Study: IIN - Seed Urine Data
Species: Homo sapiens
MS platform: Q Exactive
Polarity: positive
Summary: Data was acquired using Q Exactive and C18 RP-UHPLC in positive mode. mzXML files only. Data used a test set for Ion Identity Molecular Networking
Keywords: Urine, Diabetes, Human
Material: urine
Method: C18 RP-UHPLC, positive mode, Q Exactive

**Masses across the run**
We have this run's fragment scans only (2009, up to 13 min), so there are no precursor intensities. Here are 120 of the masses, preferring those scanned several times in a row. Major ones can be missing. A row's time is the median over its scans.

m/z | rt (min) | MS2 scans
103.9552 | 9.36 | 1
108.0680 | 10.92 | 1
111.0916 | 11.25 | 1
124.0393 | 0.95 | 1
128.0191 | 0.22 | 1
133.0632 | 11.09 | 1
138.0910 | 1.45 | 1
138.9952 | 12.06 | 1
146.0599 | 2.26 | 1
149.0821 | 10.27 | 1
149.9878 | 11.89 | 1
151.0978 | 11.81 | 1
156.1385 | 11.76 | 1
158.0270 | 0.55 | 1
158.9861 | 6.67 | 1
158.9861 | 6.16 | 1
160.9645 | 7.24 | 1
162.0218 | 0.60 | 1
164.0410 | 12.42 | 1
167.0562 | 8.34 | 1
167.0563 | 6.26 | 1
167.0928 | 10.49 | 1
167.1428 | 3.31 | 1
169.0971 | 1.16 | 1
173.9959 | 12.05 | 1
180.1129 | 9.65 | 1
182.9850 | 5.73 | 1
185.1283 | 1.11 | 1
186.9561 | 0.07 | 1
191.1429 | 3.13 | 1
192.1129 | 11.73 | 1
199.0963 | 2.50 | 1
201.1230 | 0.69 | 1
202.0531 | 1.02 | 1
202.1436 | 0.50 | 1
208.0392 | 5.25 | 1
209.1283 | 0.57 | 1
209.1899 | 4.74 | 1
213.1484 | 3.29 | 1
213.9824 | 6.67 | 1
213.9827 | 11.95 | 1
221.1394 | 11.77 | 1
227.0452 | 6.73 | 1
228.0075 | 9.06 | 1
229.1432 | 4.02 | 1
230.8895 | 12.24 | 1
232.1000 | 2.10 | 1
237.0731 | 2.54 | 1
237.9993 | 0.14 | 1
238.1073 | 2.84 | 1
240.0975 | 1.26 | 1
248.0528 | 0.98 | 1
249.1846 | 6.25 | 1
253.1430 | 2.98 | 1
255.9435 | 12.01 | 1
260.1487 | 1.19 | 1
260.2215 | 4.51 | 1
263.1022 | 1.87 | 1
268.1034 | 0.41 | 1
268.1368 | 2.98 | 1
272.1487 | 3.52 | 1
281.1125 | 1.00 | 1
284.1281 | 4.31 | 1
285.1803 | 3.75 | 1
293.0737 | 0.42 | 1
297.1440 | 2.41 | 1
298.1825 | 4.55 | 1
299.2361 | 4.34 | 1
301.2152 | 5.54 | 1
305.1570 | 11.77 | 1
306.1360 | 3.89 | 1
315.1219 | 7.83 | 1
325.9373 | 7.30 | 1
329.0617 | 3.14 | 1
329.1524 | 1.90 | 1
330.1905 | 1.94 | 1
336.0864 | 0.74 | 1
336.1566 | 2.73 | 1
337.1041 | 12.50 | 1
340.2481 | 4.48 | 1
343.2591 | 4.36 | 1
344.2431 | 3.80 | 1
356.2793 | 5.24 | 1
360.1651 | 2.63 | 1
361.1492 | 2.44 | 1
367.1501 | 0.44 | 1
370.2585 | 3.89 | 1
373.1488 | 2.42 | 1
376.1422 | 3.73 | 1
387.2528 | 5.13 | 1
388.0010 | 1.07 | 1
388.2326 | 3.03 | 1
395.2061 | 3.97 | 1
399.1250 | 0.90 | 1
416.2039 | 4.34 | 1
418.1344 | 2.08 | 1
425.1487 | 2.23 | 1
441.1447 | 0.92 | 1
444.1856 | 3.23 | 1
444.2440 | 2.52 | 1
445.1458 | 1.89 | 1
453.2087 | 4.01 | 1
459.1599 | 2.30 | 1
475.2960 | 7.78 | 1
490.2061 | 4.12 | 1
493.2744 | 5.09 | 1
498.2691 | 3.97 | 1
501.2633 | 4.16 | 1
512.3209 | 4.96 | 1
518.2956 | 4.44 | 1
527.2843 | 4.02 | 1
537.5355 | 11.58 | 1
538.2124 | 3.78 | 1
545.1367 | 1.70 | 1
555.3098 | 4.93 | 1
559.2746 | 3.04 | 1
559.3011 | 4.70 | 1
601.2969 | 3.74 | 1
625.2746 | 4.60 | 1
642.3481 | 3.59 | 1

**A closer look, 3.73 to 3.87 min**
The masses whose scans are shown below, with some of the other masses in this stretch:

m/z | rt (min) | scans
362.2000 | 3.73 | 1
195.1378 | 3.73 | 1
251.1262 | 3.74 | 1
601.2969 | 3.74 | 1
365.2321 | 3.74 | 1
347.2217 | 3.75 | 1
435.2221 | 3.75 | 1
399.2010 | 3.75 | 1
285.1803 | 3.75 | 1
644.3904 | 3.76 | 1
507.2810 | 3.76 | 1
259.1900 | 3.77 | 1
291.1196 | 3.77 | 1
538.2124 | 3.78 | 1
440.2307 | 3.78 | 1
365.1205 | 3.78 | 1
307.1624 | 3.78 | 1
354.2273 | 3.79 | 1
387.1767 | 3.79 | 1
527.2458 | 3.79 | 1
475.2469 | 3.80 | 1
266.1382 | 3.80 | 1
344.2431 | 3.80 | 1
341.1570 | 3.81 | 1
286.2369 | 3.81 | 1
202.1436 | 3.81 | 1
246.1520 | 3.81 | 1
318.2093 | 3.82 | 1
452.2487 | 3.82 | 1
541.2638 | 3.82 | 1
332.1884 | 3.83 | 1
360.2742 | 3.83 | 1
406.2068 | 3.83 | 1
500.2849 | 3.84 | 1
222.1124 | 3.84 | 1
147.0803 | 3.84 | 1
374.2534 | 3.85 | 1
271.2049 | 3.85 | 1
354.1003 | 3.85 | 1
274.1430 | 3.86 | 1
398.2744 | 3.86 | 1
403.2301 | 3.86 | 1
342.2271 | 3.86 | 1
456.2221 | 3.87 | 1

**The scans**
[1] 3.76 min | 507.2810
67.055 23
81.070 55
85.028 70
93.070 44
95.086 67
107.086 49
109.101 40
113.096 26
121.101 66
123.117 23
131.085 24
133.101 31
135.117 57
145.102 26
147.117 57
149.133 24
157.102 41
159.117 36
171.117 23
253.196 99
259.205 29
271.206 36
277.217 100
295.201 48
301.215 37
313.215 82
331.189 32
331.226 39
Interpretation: Ion C24H43O11+, likely [M+H]+ of C24H42O11; structure open. A better scan would help confirm this.
Assigned peaks:
  67.055 C5H7+
  81.070 C6H9+
  85.028 C4H5O2+
  93.070 C7H9+
  95.086 C7H11+
  107.086 C8H11+
  109.101 C8H13+
  113.096 C7H13O+
  121.101 C9H13+
  123.117 C9H15+
  131.085 C10H11+
  133.101 C10H13+
  135.117 C10H15+
  145.102 C11H13+
  147.117 C11H15+
  149.133 C11H17+
  157.102 C12H13+
  159.117 C12H15+
  171.117 C13H15+
  253.196 C19H25+
  259.205 C18H27O+
  271.206 C19H27O+
  277.217 C18H29O2+
  331.226 C21H31O3+

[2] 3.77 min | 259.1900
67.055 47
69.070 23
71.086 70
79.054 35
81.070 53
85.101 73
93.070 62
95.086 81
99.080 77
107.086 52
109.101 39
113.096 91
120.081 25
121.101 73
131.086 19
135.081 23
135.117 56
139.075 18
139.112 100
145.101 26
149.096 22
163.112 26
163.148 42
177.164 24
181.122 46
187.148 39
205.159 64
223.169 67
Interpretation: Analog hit: FA 18:1;O2 | [M+H]+ | delta -56.0626 | -C4H8. (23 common, 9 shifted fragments) That gives C14H26O4 ([M+H]+). The formula is firmer than the structure.
Assigned peaks:
  67.055 C5H7+
  69.070 C5H9+
  71.086 C5H11+
  79.054 C6H7+
  81.070 C6H9+
  85.101 C6H13+
  93.070 C7H9+
  95.086 C7H11+
  99.080 C6H11O+
  107.086 C8H11+
  109.101 C8H13+
  113.096 C7H13O+
  121.101 C9H13+
  135.117 C10H15+
  139.075 C8H11O2+
  145.101 C11H13+
  163.112 C11H15O+
  163.148 C12H19+
  187.148 C14H19+
  205.159 C14H21O+
  223.169 C14H23O2+

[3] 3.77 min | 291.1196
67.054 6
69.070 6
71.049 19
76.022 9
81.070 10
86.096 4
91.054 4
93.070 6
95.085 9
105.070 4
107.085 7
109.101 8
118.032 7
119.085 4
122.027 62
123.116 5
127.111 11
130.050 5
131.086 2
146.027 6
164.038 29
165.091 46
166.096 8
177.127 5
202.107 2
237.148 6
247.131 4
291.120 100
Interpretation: Tentative composition C14H20NaO5+. Another ion of the same compound would help confirm this.
Assigned peaks:
  67.054 C5H7+
  69.070 C5H9+
  71.049 C4H7O+
  81.070 C6H9+
  91.054 C7H7+
  93.070 C7H9+
  95.085 C7H11+
  105.070 C8H9+
  107.085 C8H11+
  109.101 C8H13+
  119.085 C9H11+
  123.116 C9H15+
  127.111 C8H15O+
  165.091 C10H13O2+
  177.127 C12H17O+
  247.131 C13H20NaO3+
  291.120 C14H20NaO5+ (precursor)

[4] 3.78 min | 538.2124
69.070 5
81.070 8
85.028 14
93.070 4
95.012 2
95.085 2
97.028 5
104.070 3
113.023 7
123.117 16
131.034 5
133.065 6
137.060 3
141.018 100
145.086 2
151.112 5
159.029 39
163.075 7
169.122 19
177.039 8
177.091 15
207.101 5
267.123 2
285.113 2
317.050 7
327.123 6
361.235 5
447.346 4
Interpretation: Ion C22H36NO14+, likely [M+NH4]+ of C22H32O14; structure open.
Assigned peaks:
  69.070 C5H9+
  81.070 C6H9+
  85.028 C4H5O2+
  93.070 C7H9+
  97.028 C5H5O2+
  113.023 C5H5O3+
  123.117 C9H15+
  131.034 C5H7O4+
  133.065 C9H9O+
  141.018 C6H5O4+
  151.112 C10H15O+
  159.029 C6H7O5+
  163.075 C10H11O2+
  169.122 C10H17O2+
  177.039 C6H9O6+
  177.091 C11H13O2+
  207.101 C12H15O3+
  317.050 C12H13O10+
  327.123 C19H19O5+

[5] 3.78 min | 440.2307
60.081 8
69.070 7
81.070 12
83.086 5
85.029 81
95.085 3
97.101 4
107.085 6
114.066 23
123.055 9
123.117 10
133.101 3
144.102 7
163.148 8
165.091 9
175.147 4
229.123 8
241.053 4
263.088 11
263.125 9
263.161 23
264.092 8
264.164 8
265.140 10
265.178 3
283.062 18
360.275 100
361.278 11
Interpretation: Ion C19H38NO8S+, likely [M+H]+ of C19H37NO8S; structure open. A better scan would help confirm this.
Assigned peaks:
  60.081 C3H10N+
  69.070 C5H9+
  81.070 C6H9+
  83.086 C6H11+
  85.029 C4H5O2+
  97.101 C7H13+
  107.085 C8H11+
  123.117 C9H15+
  144.102 C7H14NO2+
  163.148 C12H19+
  165.091 C10H13O2+
  229.123 C15H17O2+
  360.275 C19H38NO5+
Structure candidates for C19H37NO8S [M+H]+, most likely first:
  C[N+](C)(C)CC(CC(=O)[O-])OC(=O)CCCCCCCCCCCOS(=O)(=O)O (in silico), p=0.10
  CC(CCCCCCCCCC(=O)OC(CC(=O)[O-])C[N+](C)(C)C)OS(=O)(=O)O (in silico), p=0.04
  not listed, p=0.86

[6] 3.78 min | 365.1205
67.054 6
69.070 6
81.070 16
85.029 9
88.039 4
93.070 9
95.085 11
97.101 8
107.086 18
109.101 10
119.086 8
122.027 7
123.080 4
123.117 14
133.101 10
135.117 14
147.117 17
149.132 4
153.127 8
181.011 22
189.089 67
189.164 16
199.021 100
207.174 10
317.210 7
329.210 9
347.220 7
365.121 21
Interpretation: Ion C16H22NaO8+, likely [M+Na]+ of C16H22O8; structure open.
Assigned peaks:
  67.054 C5H7+
  69.070 C5H9+
  81.070 C6H9+
  85.029 C4H5O2+
  93.070 C7H9+
  95.085 C7H11+
  97.101 C7H13+
  107.086 C8H11+
  109.101 C8H13+
  119.086 C9H11+
  123.117 C9H15+
  133.101 C10H13+
  135.117 C10H15+
  147.117 C11H15+
  153.127 C10H17O+
  181.011 C6H6NaO5+
  189.089 C10H14NaO2+
  199.021 C6H8NaO6+
  365.121 C16H22NaO8+ (precursor)

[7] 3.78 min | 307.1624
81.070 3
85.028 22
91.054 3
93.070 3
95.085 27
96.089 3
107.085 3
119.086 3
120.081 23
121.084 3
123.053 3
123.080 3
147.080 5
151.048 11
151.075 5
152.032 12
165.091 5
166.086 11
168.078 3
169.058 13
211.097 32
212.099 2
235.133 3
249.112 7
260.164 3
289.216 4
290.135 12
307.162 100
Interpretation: Ion C14H24N2NaO4+, likely [M+Na]+ of C14H24N2O4; structure open.
Assigned peaks:
  81.070 C6H9+
  85.028 C4H5O2+
  91.054 C7H7+
  93.070 C7H9+
  95.085 C7H11+
  107.085 C8H11+
  119.086 C9H11+
  120.081 C8H10N+
  123.053 C4H8N2NaO+
  123.080 C8H11O+
  147.080 C10H11O+
  151.048 C5H8N2NaO2+
  151.075 C9H11O2+
  152.032 C5H7NNaO3+
  165.091 C10H13O2+
  166.086 C9H12NO2+
  169.058 C5H10N2NaO3+
  211.097 C11H15O4+
  235.133 C14H19O3+
  290.135 C14H21NNaO4+
  307.162 C14H24N2NaO4+ (precursor)

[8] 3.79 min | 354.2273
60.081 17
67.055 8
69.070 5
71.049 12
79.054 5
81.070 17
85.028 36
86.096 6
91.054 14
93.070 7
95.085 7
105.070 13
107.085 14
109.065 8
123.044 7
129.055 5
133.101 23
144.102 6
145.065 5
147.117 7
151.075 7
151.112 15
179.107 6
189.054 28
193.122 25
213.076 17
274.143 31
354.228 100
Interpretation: [M+H]+ of CAR 12:3;O, C19H31NO5 (rule-based lipid annotation).
Assigned peaks:
  60.081 C3H10N+
  67.055 C5H7+
  69.070 C5H9+
  71.049 C4H7O+
  79.054 C6H7+
  81.070 C6H9+
  85.028 C4H5O2+
  86.096 C5H12N+
  91.054 C7H7+
  93.070 C7H9+
  95.085 C7H11+
  105.070 C8H9+
  107.085 C8H11+
  109.065 C7H9O+
  123.044 C7H7O2+
  129.055 C6H9O3+
  133.101 C10H13+
  144.102 C7H14NO2+
  145.065 C10H9O+
  147.117 C11H15+
  151.075 C9H11O2+
  151.112 C10H15O+
  179.107 C11H15O2+
  189.054 C11H9O3+
  193.122 C12H17O2+
  213.076 C10H13O5+
  274.143 C16H20NO3+
  354.228 C19H32NO5+ (precursor)

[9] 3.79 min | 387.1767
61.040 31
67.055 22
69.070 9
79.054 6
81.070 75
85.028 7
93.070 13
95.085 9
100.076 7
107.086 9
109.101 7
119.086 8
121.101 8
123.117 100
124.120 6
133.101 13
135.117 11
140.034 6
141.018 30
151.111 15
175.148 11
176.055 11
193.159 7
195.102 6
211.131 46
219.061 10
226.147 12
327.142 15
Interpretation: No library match. No confident formula. Small ions: 140.034 C6H6NO3+, 135.117 C10H15+, 133.101 C10H13+, 123.117 C9H15+, 121.101 C9H13+, 119.086 C9H11+, 109.101 C8H13+, 107.086 C8H11+, 100.076 C5H10NO+, 95.085 C7H11+, 93.070 C7H9+, 85.028 C4H5O2+, 81.070 C6H9+, 79.054 C6H7+, 69.070 C5H9+, 67.055 C5H7+.

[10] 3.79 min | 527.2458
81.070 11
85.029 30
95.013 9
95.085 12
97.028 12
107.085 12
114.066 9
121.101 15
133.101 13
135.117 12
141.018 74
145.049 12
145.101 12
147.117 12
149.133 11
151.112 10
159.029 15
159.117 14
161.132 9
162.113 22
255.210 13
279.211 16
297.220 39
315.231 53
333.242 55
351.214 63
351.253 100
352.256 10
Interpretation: Ion C24H40NaO11+, likely [M+Na]+ of C24H40O11; structure open. Another ion of the same compound would help confirm this.
Assigned peaks:
  81.070 C6H9+
  85.029 C4H5O2+
  95.013 C5H3O2+
  95.085 C7H11+
  97.028 C5H5O2+
  107.085 C8H11+
  121.101 C9H13+
  133.101 C10H13+
  135.117 C10H15+
  141.018 C6H5O4+
  145.049 C6H9O4+
  145.101 C11H13+
  147.117 C11H15+
  149.133 C11H17+
  151.112 C10H15O+
  159.029 C6H7O5+
  159.117 C12H15+
  161.132 C12H17+
  255.210 C19H27+
  279.211 C21H27+
  297.220 C21H29O+
  315.231 C21H31O2+
  333.242 C21H33O3+
  351.214 C18H32NaO5+
  351.253 C21H35O4+

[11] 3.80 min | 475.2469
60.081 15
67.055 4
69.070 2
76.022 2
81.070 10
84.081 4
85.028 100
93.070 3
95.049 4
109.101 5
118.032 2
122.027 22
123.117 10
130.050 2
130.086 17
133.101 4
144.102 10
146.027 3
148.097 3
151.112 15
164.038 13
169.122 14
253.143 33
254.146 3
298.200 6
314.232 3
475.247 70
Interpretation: Ion C22H39N2O7S+, likely [M+H]+ of C22H38N2O7S; structure open.
Assigned peaks:
  60.081 C3H10N+
  67.055 C5H7+
  81.070 C6H9+
  85.028 C4H5O2+
  95.049 C6H7O+
  109.101 C8H13+
  122.027 C3H8NO2S+
  123.117 C9H15+
  130.086 C6H12NO2+
  133.101 C10H13+
  144.102 C7H14NO2+
  151.112 C10H15O+
  164.038 C5H10NO3S+
  169.122 C10H17O2+
  253.143 C14H21O4+
  298.200 C16H28NO4+
  475.247 C22H39N2O7S+ (precursor)
Structure candidates for C22H38N2O7S [M+H]+, most likely first:
  CCCCCC=CC(CC(=O)OC(CC(=O)[O-])C[N+](C)(C)C)SCC(NC(C)=O)C(=O)O (in silico), p=0.15
  not listed, p=0.85

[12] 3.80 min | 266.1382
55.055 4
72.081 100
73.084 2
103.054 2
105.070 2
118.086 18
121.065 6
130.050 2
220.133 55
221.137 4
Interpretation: The ion is C14H20NO4+.
Assigned peaks:
  72.081 C4H10N+
  118.086 C5H12NO2+
  121.065 C8H9O+
  220.133 C13H18NO2+

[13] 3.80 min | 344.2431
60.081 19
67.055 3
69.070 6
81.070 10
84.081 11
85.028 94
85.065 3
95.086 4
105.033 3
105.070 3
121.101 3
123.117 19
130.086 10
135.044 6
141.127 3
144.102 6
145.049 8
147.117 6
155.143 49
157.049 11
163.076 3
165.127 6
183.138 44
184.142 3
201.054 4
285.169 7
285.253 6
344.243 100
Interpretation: acylcarnitine; CAR 11:1;O; C18H33NO5; [M+H]+.
Assigned peaks:
  60.081 C3H10N+
  69.070 C5H9+
  81.070 C6H9+
  84.081 C5H10N+
  85.028 C4H5O2+
  95.086 C7H11+
  123.117 C9H15+
  130.086 C6H12NO2+
  135.044 C8H7O2+
  144.102 C7H14NO2+
  145.049 C6H9O4+
  147.117 C11H15+
  155.143 C10H19O+
  157.049 C7H9O4+
  165.127 C11H17O+
  183.138 C11H19O2+
  285.169 C15H25O5+
  344.243 C18H34NO5+ (precursor)

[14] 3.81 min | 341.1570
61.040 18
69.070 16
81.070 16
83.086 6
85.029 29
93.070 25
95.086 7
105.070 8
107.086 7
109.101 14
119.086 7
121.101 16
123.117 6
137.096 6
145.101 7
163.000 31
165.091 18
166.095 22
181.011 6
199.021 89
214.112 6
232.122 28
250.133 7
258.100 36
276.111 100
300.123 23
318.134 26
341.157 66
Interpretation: Tentative composition C15H26NaO7+. This spectrum alone may not be enough to confirm it.
Assigned peaks:
  69.070 C5H9+
  81.070 C6H9+
  83.086 C6H11+
  85.029 C4H5O2+
  93.070 C7H9+
  95.086 C7H11+
  105.070 C8H9+
  107.086 C8H11+
  109.101 C8H13+
  119.086 C9H11+
  121.101 C9H13+
  123.117 C9H15+
  137.096 C9H13O+
  145.101 C11H13+
  165.091 C10H13O2+
  181.011 C6H6NaO5+
  199.021 C6H8NaO6+
  341.157 C15H26NaO7+ (precursor)

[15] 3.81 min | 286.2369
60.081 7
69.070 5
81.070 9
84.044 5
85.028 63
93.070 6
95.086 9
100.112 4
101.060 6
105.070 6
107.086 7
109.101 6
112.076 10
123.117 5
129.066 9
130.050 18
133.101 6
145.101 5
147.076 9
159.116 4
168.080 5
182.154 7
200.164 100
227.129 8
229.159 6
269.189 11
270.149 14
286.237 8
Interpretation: Tentative composition C16H32NO3+.
Assigned peaks:
  60.081 C3H10N+
  69.070 C5H9+
  81.070 C6H9+
  84.044 C4H6NO+
  85.028 C4H5O2+
  93.070 C7H9+
  95.086 C7H11+
  100.112 C6H14N+
  101.060 C5H9O2+
  105.070 C8H9+
  107.086 C8H11+
  109.101 C8H13+
  112.076 C6H10NO+
  123.117 C9H15+
  130.050 C5H8NO3+
  133.101 C10H13+
  145.101 C11H13+
  182.154 C11H20NO+
  200.164 C11H22NO2+
  286.237 C16H32NO3+ (precursor)

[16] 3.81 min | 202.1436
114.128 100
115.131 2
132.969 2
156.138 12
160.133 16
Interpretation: [M+H]+ of C10H19NO3, probably N-Acetylaminooctanoic acid, CCCCCCC(NC(C)=O)C(=O)O. Class: Carboxylic acids and derivatives.
Assigned peaks:
  114.128 C7H16N+
  156.138 C9H18NO+
  160.133 C8H18NO2+
Structure candidates for C10H19NO3 [M+H]+, most likely first:
  N-Acetylaminooctanoic acid, CCCCCCC(NC(C)=O)C(=O)O, p=0.73
  not listed, p=0.27

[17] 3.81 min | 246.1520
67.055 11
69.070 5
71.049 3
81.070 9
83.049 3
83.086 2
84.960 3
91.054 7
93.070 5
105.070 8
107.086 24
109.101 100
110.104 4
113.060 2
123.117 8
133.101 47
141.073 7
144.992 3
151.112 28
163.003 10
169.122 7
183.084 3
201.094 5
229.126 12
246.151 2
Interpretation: The ion is C12H24NO2S+.
Assigned peaks:
  67.055 C5H7+
  69.070 C5H9+
  81.070 C6H9+
  91.054 C7H7+
  93.070 C7H9+
  105.070 C8H9+
  107.086 C8H11+
  109.101 C8H13+
  123.117 C9H15+
  133.101 C10H13+
  141.073 C8H13S+
  151.112 C10H15O+
  169.122 C10H17O2+
  201.094 C10H17O2S+
  229.126 C12H21O2S+
  246.151 C12H24NO2S+ (precursor)

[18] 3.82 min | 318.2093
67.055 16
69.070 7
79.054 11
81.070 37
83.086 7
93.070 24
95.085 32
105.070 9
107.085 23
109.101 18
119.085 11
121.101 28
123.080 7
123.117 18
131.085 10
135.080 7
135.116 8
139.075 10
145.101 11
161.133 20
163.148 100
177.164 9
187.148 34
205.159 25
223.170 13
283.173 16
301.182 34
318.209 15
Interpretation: Ion C16H32NO3S+, likely [M+NH4]+ of C16H28O3S; structure open.
Assigned peaks:
  67.055 C5H7+
  69.070 C5H9+
  79.054 C6H7+
  81.070 C6H9+
  83.086 C6H11+
  93.070 C7H9+
  95.085 C7H11+
  105.070 C8H9+
  107.085 C8H11+
  109.101 C8H13+
  119.085 C9H11+
  121.101 C9H13+
  123.080 C8H11O+
  123.117 C9H15+
  131.085 C10H11+
  135.080 C9H11O+
  135.116 C10H15+
  139.075 C8H11O2+
  145.101 C11H13+
  161.133 C12H17+
  163.148 C12H19+
  177.164 C13H21+
  187.148 C14H19+
  205.159 C14H21O+
  223.170 C14H23O2+
  283.173 C16H27O2S+
  301.182 C16H29O3S+
  318.209 C16H32NO3S+ (precursor)

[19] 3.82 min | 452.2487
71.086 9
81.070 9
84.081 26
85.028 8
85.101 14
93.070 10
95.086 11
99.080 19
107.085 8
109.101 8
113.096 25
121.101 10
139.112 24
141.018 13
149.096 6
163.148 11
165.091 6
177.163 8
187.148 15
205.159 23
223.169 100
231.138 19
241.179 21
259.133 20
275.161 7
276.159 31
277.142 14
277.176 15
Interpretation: The ion is C20H38NO10+.
Assigned peaks:
  71.086 C5H11+
  81.070 C6H9+
  85.028 C4H5O2+
  85.101 C6H13+
  93.070 C7H9+
  95.086 C7H11+
  99.080 C6H11O+
  107.085 C8H11+
  109.101 C8H13+
  113.096 C7H13O+
  121.101 C9H13+
  139.112 C9H15O+
  141.018 C6H5O4+
  149.096 C10H13O+
  163.148 C12H19+
  165.091 C10H13O2+
  177.163 C13H21+
  187.148 C14H19+
  205.159 C14H21O+
  223.169 C14H23O2+
  231.138 C15H19O2+
  241.179 C14H25O3+

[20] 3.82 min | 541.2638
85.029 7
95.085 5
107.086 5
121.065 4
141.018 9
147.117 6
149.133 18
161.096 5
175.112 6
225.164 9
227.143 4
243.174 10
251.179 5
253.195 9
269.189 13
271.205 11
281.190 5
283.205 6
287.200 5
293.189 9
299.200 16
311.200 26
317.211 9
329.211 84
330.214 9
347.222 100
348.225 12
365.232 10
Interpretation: Tentatively CC12CCC(OC3OC(C(=O)O)C(O)C(O)C3O)CC1CCC1C2C(=O)CC2(C)C1CCC2(O)C(=O)CO or a related isomer (C27H40O11, [M+H]+).
Assigned peaks:
  85.029 C4H5O2+
  95.085 C7H11+
  107.086 C8H11+
  121.065 C8H9O+
  141.018 C6H5O4+
  147.117 C11H15+
  149.133 C11H17+
  161.096 C11H13O+
  175.112 C12H15O+
  225.164 C17H21+
  227.143 C16H19O+
  243.174 C17H23O+
  251.179 C19H23+
  253.195 C19H25+
  269.189 C19H25O+
  271.205 C19H27O+
  281.190 C20H25O+
  283.205 C20H27O+
  287.200 C19H27O2+
  293.189 C21H25O+
  299.200 C20H27O2+
  311.200 C21H27O2+
  317.211 C20H29O3+
  329.211 C21H29O3+
  347.222 C21H31O4+
  365.232 C21H33O5+
Structure candidates for C27H40O11 [M+H]+, most likely first:
  CC12CCC(OC3OC(C(=O)O)C(O)C(O)C3O)CC1CCC1C2C(=O)CC2(C)C1CCC2(O)C(=O)CO, p=0.33
  CC12CCC(O)CC1CCC1C2C(=O)CC2(C)C1CCC2(O)C(=O)COC1OC(C(=O)O)C(O)C(O)C1O, p=0.23
  not listed, p=0.44

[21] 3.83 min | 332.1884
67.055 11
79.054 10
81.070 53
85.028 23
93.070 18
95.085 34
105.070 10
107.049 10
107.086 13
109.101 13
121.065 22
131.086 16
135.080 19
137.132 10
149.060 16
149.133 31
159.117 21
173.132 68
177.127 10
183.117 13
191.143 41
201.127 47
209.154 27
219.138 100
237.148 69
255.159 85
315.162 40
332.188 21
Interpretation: The ion is C16H30NO4S+.
Assigned peaks:
  67.055 C5H7+
  79.054 C6H7+
  81.070 C6H9+
  85.028 C4H5O2+
  93.070 C7H9+
  95.085 C7H11+
  105.070 C8H9+
  107.049 C7H7O+
  107.086 C8H11+
  109.101 C8H13+
  121.065 C8H9O+
  131.086 C10H11+
  135.080 C9H11O+
  137.132 C10H17+
  149.060 C9H9O2+
  149.133 C11H17+
  159.117 C12H15+
  173.132 C13H17+
  177.127 C12H17O+
  183.117 C14H15+
  191.143 C13H19O+
  201.127 C14H17O+
  209.154 C13H21O2+
  219.138 C14H19O2+
  237.148 C14H21O3+
  255.159 C14H23O4+
  315.162 C16H27O4S+
  332.188 C16H30NO4S+ (precursor)

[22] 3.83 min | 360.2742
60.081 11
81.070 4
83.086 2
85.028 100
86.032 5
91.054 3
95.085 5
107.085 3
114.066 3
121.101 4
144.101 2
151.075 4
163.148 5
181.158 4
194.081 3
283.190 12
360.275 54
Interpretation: acylcarnitine; CAR 12:0;O; C19H37NO5; [M+H]+. Only the carbons, unsaturation and extra oxygens of the chain are known.
Assigned peaks:
  60.081 C3H10N+
  85.028 C4H5O2+
  95.085 C7H11+
  163.148 C12H19+
  181.158 C12H21O+
  283.190 C16H27O4+
  360.275 C19H38NO5+ (precursor)

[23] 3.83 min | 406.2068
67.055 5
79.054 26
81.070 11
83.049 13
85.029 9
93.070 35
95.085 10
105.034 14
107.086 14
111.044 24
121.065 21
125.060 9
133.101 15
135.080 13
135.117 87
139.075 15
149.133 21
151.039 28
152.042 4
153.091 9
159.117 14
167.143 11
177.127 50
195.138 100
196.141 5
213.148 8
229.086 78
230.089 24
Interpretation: Ion C18H32NO9+, likely [M+NH4]+ of C18H28O9; structure open.
Assigned peaks:
  67.055 C5H7+
  79.054 C6H7+
  81.070 C6H9+
  83.049 C5H7O+
  85.029 C4H5O2+
  93.070 C7H9+
  95.085 C7H11+
  105.034 C7H5O+
  107.086 C8H11+
  111.044 C6H7O2+
  121.065 C8H9O+
  125.060 C7H9O2+
  133.101 C10H13+
  135.080 C9H11O+
  135.117 C10H15+
  139.075 C8H11O2+
  149.133 C11H17+
  151.039 C8H7O3+
  153.091 C9H13O2+
  159.117 C12H15+
  167.143 C11H19O+
  177.127 C12H17O+
  195.138 C12H19O2+
  213.148 C12H21O3+

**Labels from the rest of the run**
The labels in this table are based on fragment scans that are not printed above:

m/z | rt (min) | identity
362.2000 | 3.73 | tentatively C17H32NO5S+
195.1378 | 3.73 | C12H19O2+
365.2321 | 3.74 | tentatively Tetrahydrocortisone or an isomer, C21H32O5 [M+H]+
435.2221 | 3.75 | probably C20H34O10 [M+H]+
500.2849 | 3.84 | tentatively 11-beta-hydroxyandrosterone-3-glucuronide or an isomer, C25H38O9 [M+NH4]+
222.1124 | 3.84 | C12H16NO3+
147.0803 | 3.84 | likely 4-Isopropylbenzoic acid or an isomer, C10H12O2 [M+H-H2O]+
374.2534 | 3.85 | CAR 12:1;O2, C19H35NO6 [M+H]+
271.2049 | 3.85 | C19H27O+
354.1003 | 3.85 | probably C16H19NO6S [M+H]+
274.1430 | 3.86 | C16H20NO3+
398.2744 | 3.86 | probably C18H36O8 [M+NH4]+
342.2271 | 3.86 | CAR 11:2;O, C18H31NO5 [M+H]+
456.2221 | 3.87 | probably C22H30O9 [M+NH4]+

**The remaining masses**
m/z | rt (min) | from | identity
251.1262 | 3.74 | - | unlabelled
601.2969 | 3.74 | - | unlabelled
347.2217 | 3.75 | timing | probably [M+H-H2O]+ of the molecule that gives 365.2321 (tentatively Tetrahydrocortisone or an isomer)
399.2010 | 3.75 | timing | probably [M+H-2H2O]+ of the molecule that gives 435.2221 (C20H34O10)
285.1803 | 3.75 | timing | probably [M+H]+ of the molecule that gives 307.1624 (C14H24N2O4)
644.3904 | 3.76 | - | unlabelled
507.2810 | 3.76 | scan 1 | probably C24H42O11 [M+H]+
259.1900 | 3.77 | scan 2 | probably C14H26O4 [M+H]+
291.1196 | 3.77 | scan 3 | tentatively C14H20NaO5+
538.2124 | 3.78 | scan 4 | probably C22H32O14 [M+NH4]+
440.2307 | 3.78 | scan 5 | probably C19H37NO8S [M+H]+
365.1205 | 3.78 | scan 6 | probably C16H22O8 [M+Na]+
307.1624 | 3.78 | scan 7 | probably C14H24N2O4 [M+Na]+
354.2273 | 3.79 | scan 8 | CAR 12:3;O, C19H31NO5 [M+H]+
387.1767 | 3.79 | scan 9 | unlabelled
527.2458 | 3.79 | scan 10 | probably C24H40O11 [M+Na]+
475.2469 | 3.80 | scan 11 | probably C22H38N2O7S [M+H]+
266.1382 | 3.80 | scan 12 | C14H20NO4+
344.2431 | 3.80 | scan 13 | CAR 11:1;O, C18H33NO5 [M+H]+
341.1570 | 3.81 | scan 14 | tentatively C15H26NaO7+
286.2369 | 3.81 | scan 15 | tentatively C16H32NO3+
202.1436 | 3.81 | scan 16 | likely N-Acetylaminooctanoic acid, C10H19NO3 [M+H]+
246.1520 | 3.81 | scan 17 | C12H24NO2S+
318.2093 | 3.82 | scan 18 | probably C16H28O3S [M+NH4]+
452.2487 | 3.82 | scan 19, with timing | probably [M+NH4]+ of the molecule that gives 435.2221 (C20H34O10)
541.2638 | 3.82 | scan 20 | tentatively CC12CCC(OC3OC(C(=O)O)C(O)C(O)C3O)CC1CCC1C2C(=O)CC2(C)C1CCC2(O)C(=O)CO or an isomer, C27H40O11 [M+H]+
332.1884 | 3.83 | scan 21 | C16H30NO4S+
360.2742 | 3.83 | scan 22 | CAR 12:0;O, C19H37NO5 [M+H]+
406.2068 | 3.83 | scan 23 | probably C18H28O9 [M+NH4]+
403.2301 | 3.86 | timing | probably [M+Na]+ of the molecule that gives 398.2744 (C18H36O8)

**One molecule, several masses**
- At 3.74 min, 2 masses probably come from one molecule, tentatively Tetrahydrocortisone or an isomer (C21H32O5): 365.2321 [M+H]+ and 347.2217 [M+H-H2O]+.
- At 3.75 min, 3 masses probably come from one molecule, C20H34O10: 435.2221 [M+H]+, 452.2487 [M+NH4]+ and 399.2010 [M+H-2H2O]+.
- At 3.78 min, 2 masses probably come from one molecule, C14H24N2O4: 307.1624 [M+Na]+ and 285.1803 [M+H]+.
- At 3.86 min, 2 masses probably come from one molecule, C18H36O8: 398.2744 [M+NH4]+ and 403.2301 [M+Na]+.